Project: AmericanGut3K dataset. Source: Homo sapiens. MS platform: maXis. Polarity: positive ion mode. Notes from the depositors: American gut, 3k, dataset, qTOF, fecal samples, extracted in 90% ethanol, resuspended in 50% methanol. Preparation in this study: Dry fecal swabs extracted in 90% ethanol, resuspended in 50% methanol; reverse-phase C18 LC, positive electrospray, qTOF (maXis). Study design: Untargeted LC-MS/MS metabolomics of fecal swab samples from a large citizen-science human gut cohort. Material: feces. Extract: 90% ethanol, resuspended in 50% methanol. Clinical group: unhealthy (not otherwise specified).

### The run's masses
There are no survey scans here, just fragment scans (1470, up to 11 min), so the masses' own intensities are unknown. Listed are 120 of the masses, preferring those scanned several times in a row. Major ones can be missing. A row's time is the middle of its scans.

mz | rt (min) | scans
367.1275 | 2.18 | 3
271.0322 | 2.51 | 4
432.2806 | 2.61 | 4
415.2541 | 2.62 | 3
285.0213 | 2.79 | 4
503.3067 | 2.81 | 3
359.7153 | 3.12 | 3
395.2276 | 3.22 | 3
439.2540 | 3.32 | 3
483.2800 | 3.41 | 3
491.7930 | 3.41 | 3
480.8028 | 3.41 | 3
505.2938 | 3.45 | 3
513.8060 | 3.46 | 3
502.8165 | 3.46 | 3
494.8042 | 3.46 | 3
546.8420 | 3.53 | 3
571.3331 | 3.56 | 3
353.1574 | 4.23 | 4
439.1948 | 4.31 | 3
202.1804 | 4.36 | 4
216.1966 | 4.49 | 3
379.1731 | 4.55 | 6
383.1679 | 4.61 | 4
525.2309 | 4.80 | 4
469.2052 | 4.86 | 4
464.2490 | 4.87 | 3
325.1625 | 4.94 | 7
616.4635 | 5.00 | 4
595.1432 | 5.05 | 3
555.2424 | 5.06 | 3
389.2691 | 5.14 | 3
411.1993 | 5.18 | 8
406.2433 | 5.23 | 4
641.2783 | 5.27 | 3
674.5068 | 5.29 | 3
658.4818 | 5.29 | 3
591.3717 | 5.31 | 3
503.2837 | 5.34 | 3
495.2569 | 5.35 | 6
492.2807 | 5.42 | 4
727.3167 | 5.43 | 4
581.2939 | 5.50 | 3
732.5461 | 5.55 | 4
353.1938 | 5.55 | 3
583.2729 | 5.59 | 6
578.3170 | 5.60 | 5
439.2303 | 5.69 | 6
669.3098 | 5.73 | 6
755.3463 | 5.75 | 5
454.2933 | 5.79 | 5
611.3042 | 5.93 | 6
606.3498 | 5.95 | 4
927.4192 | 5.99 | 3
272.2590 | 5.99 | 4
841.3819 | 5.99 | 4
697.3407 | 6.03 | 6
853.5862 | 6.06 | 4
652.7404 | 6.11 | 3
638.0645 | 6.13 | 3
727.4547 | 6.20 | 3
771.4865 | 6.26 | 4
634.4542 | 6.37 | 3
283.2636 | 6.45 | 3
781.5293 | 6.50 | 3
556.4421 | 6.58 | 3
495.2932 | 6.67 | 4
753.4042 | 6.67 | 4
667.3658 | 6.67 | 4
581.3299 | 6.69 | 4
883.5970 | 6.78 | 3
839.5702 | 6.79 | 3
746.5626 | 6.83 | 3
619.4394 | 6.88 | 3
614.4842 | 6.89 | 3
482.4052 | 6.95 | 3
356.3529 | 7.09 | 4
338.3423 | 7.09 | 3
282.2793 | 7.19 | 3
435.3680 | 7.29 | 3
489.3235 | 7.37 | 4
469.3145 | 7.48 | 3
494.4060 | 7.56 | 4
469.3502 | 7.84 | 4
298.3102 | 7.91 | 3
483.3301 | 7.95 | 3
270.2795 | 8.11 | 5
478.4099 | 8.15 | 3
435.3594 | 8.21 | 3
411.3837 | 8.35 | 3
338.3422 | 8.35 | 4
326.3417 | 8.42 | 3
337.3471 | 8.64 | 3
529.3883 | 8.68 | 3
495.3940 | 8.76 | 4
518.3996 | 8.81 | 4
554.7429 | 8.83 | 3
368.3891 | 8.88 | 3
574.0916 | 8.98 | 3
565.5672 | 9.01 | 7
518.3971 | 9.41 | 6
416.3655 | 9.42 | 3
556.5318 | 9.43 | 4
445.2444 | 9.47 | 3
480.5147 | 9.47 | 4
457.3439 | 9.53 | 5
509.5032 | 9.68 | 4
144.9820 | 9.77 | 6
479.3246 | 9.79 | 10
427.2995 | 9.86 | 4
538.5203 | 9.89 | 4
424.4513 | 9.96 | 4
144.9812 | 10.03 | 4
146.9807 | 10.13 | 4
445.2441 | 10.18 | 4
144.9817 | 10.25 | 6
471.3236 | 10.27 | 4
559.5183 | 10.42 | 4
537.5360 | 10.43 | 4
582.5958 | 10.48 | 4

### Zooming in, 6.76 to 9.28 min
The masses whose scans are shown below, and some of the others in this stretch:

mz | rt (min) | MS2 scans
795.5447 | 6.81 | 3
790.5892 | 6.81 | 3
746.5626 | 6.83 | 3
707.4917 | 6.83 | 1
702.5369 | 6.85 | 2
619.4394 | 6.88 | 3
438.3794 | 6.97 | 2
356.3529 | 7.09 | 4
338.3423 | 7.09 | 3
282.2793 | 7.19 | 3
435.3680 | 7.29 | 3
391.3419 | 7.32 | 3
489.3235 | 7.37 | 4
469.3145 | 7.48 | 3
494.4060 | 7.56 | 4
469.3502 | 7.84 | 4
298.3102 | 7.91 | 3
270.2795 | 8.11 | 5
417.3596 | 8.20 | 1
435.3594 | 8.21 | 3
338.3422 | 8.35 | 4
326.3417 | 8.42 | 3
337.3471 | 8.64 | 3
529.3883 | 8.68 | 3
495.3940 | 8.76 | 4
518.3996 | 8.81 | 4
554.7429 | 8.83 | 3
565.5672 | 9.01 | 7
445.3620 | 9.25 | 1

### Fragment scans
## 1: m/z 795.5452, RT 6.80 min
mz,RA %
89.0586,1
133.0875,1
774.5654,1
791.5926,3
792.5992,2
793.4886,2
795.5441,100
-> Best ion formula, uncertain: C39H80NaO14+. This ion alone may not settle the call.

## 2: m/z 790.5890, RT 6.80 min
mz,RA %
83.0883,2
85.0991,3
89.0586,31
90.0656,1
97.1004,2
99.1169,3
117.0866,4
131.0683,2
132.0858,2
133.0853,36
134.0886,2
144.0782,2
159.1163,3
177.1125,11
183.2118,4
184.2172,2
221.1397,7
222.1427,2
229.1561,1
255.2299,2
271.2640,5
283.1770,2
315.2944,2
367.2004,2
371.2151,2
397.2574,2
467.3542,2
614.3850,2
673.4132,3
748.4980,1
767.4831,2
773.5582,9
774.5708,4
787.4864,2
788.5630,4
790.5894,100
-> C39H84NO14+; most likely C39H80O14 as [M+NH4]+. No structure assigned. Confidence 0.87. Likely class: Organooxygen compounds.
Peak assignments:
- m/z 790.5894 precursor
- m/z 773.5582 C39H81O14+ loss of NH3
- m/z 467.3542 C24H51O8+
- m/z 397.2574 C22H37O6+
- m/z 271.2640 C17H35O2+
- m/z 255.2299 C16H31O2+
- m/z 221.1397 C13H19NO2+•
- m/z 159.1163 C12H15+
- m/z 99.1169 C7H15+
- m/z 97.1004 C7H13+
- m/z 89.0586 C4H9O2+
Candidates for C39H80O14 [M+NH4]+, with the chance of each:
- CCCCCCCCCCCCCOCCOCCOCCOCCOCCOCCOCCOCCOCCOCCOCCOCCOCCO, p=0.37
- CC(C)CCCCCCCCCCOCCOCCOCCOCCOCCOCCOCCOCCOCCOCCOCCOCCOCCO, p=0.06
- other, p=0.57

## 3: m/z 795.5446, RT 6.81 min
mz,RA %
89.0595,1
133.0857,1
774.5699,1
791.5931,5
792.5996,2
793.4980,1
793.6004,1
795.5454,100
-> Elutes with scan 2, and together they fit one molecule, C39H80O14, as [M+NH4]+ there and [M+Na]+ here. So this ion is probably C39H80NaO14+.

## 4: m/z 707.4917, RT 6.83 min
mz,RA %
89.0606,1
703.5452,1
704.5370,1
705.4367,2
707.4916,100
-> Best ion formula, uncertain: C35H72NaO12+. This ion alone may not settle the call.

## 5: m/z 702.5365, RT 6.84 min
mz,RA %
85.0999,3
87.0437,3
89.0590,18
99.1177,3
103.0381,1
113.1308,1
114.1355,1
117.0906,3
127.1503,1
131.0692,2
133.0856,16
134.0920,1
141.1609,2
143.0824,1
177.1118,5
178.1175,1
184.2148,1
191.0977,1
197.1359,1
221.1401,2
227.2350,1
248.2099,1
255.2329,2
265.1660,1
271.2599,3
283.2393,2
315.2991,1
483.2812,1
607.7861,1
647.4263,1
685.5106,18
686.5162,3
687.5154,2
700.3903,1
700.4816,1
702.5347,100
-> [M+NH4]+ of C35H72O12; a weak lead is CCCCCCCCCCCCCOCCOCCOCCOCCOCCOCCOCCOCCOCCOCCOCCO or something close to it. Confidence 0.51. Likely class: Organooxygen compounds.
Peak assignments:
- m/z 702.5347 precursor
- m/z 685.5106 C35H73O12+ loss of NH3
- m/z 255.2329 C16H31O2+
- m/z 227.2350 C15H31O+
- m/z 221.1401 C13H19NO2+•
- m/z 131.0692 C6H11O3+
- m/z 117.0906 C6H13O2+
- m/z 103.0381 C4H7O3+
- m/z 89.0590 C4H9O2+
- m/z 87.0437 C4H7O2+
Candidates for C35H72O12 [M+NH4]+, with the chance of each:
- CCCCCCCCCCCCCOCCOCCOCCOCCOCCOCCOCCOCCOCCOCCOCCO, p=0.41
- CC(C)CCCCCCCCCCOCCOCCOCCOCCOCCOCCOCCOCCOCCOCCOCCO, p=0.07
- other, p=0.52

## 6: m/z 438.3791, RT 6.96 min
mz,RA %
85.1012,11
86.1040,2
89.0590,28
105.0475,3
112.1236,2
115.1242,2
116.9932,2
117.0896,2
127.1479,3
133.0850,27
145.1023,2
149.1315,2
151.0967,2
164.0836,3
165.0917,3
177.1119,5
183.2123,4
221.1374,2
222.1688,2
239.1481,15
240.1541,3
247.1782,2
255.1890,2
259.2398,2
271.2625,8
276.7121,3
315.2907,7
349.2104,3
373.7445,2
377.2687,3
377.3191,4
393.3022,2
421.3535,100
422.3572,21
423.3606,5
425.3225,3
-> C23H52NO6+; most likely C23H48O6 as [M+NH4]+. No structure assigned. Confidence 0.95. Likely class: Organooxygen compounds.
Peak assignments:
- m/z 421.3535 C23H49O6+ loss of NH3
- m/z 239.1481 C10H23O6+
- m/z 85.1012 C6H13+
Candidates for C23H48O6 [M+NH4]+, with the chance of each:
- 2-[2-[2-[2-(2-tridecoxyethoxy)ethoxy]ethoxy]ethoxy]ethanol, CCCCCCCCCCCCCOCCOCCOCCOCCOCCO, p=0.37
- CCCCCCCCCCC(C)COCCOCCOCCOCCOCCO (in silico), p=0.03
- other, p=0.60

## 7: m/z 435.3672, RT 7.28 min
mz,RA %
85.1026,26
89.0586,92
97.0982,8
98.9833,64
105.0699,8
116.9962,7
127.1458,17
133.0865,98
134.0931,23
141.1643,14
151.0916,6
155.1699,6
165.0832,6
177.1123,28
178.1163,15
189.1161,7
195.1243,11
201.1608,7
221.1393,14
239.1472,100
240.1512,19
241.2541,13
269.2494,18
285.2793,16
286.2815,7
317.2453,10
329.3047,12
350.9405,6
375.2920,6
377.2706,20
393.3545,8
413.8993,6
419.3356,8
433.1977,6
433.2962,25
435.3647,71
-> C24H51O6+; most likely C24H50O6 as [M+H]+. No structure assigned. Confidence 0.94. Likely class: Organooxygen compounds.
Peak assignments:
- m/z 435.3647 precursor
- m/z 419.3356 C23H47O6+ loss of CH4
- m/z 329.3047 C20H41O3+
- m/z 285.2793 C18H37O2+
- m/z 239.1472 C10H23O6+
- m/z 141.1643 C10H21+
- m/z 105.0699 C8H9+
Candidates for C24H50O6 [M+H]+, with the chance of each:
- CCCCCCCCCCCCCCOCCOCCOCCOCCOCCO, p=0.47
- other, p=0.53

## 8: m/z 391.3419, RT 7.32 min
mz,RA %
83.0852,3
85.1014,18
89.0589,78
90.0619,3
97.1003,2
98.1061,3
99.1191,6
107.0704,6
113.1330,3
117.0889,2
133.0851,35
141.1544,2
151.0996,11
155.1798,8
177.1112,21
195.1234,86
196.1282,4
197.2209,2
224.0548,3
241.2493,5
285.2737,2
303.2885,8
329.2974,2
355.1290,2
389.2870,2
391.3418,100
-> Level 3: related to the [M+H]+ ion of 3,6,9,12-Tetraoxatetracosan-1-ol, CCCCCCCCCCCCOCCOCCOCCOCCO, with +C2H4 (+28.0313 Da). So [M+H]+ of C22H46O5. The scaffold is a hypothesis.
Peak assignments:
- m/z 391.3418 precursor
- m/z 195.1234 C8H19O5+
- m/z 113.1330 C8H17+
- m/z 107.0704 C4H11O3+
- m/z 97.1003 C7H13+
- m/z 85.1014 C6H13+
- m/z 83.0852 C6H11+

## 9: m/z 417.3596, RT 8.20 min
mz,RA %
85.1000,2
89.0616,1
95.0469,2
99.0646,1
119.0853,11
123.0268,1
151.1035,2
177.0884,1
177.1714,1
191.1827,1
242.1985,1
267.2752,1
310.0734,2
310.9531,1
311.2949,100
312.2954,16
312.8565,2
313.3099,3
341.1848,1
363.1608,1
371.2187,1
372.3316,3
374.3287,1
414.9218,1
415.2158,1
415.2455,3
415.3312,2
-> C24H49O5+; most likely C24H48O5 as [M+H]+. No structure assigned. Confidence 0.95.
Peak assignments:
- m/z 311.2949 C20H39O2+
- m/z 119.0853 C9H11+
Candidates for C24H48O5 [M+H]+, with the chance of each:
- 2-[2-(2-hydroxyethoxy)ethoxy]ethyl octadecanoate, CCCCCCCCCCCCCCCCCC(=O)OCCOCCOCCO, p=0.49
- 2-[2-(2-hydroxyethoxy)ethoxy]ethyl 16-methylheptadecanoate, CC(C)CCCCCCCCCCCCCCC(=O)OCCOCCOCCO, p=0.04
- other, p=0.47

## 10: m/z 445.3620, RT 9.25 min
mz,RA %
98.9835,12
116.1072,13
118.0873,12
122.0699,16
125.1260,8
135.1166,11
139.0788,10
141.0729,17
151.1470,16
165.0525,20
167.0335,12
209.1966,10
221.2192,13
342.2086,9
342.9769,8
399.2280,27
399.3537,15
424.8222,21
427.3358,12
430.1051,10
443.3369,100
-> Fragments with one fitting formula: 151.1470 C11H19+, 135.1166 C10H15+, 116.1072 C6H14NO+. No confident formula. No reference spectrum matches.

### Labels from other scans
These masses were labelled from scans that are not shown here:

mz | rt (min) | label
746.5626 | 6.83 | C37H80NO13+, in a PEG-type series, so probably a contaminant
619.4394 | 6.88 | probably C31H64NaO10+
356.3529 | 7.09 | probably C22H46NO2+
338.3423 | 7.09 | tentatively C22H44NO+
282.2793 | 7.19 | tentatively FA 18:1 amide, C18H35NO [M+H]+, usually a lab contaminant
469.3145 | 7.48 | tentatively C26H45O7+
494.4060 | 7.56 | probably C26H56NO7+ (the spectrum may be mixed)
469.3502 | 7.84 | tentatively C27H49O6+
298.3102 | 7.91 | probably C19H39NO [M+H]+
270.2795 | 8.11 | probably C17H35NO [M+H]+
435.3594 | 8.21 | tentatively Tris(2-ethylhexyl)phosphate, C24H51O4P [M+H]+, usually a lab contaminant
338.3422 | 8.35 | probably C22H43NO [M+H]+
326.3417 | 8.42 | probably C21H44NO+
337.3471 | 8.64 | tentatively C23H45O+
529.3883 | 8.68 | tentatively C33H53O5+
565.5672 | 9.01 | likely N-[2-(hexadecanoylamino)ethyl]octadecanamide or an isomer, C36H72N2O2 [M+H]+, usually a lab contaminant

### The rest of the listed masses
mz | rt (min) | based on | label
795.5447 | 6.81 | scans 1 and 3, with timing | probably [M+Na]+ of the molecule that gives 790.5892 (C39H80O14), in a PEG-type series, so probably a contaminant
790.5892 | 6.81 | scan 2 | probably C39H80O14 [M+NH4]+, in a PEG-type series, so probably a contaminant
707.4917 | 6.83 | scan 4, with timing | probably [M+Na]+ of the molecule that gives 702.5369 (C35H72O12), usually a lab contaminant
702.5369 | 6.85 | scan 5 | tentatively CCCCCCCCCCCCCOCCOCCOCCOCCOCCOCCOCCOCCOCCOCCOCCO or an isomer, C35H72O12 [M+NH4]+, usually a lab contaminant
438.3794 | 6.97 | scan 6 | probably C23H48O6 [M+NH4]+, in a PEG-type series, so probably a contaminant
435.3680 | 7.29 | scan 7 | probably C24H50O6 [M+H]+
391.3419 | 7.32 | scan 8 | probably C22H46O5 [M+H]+
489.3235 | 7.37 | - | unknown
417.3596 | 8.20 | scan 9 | probably C24H48O5 [M+H]+
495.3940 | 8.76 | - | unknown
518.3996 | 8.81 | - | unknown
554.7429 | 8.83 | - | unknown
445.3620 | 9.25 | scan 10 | unknown

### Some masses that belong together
- At 6.81 min, 2 masses probably come from one molecule, C39H80O14, in a PEG-type series, so probably a contaminant: 790.5892 [M+NH4]+ and 795.5447 [M+Na]+.
- At 6.85 min, 2 masses probably come from one molecule, tentatively CCCCCCCCCCCCCOCCOCCOCCOCCOCCOCCOCCOCCOCCOCCOCCO or an isomer (C35H72O12), usually a lab contaminant: 702.5369 [M+NH4]+ and 707.4917 [M+Na]+.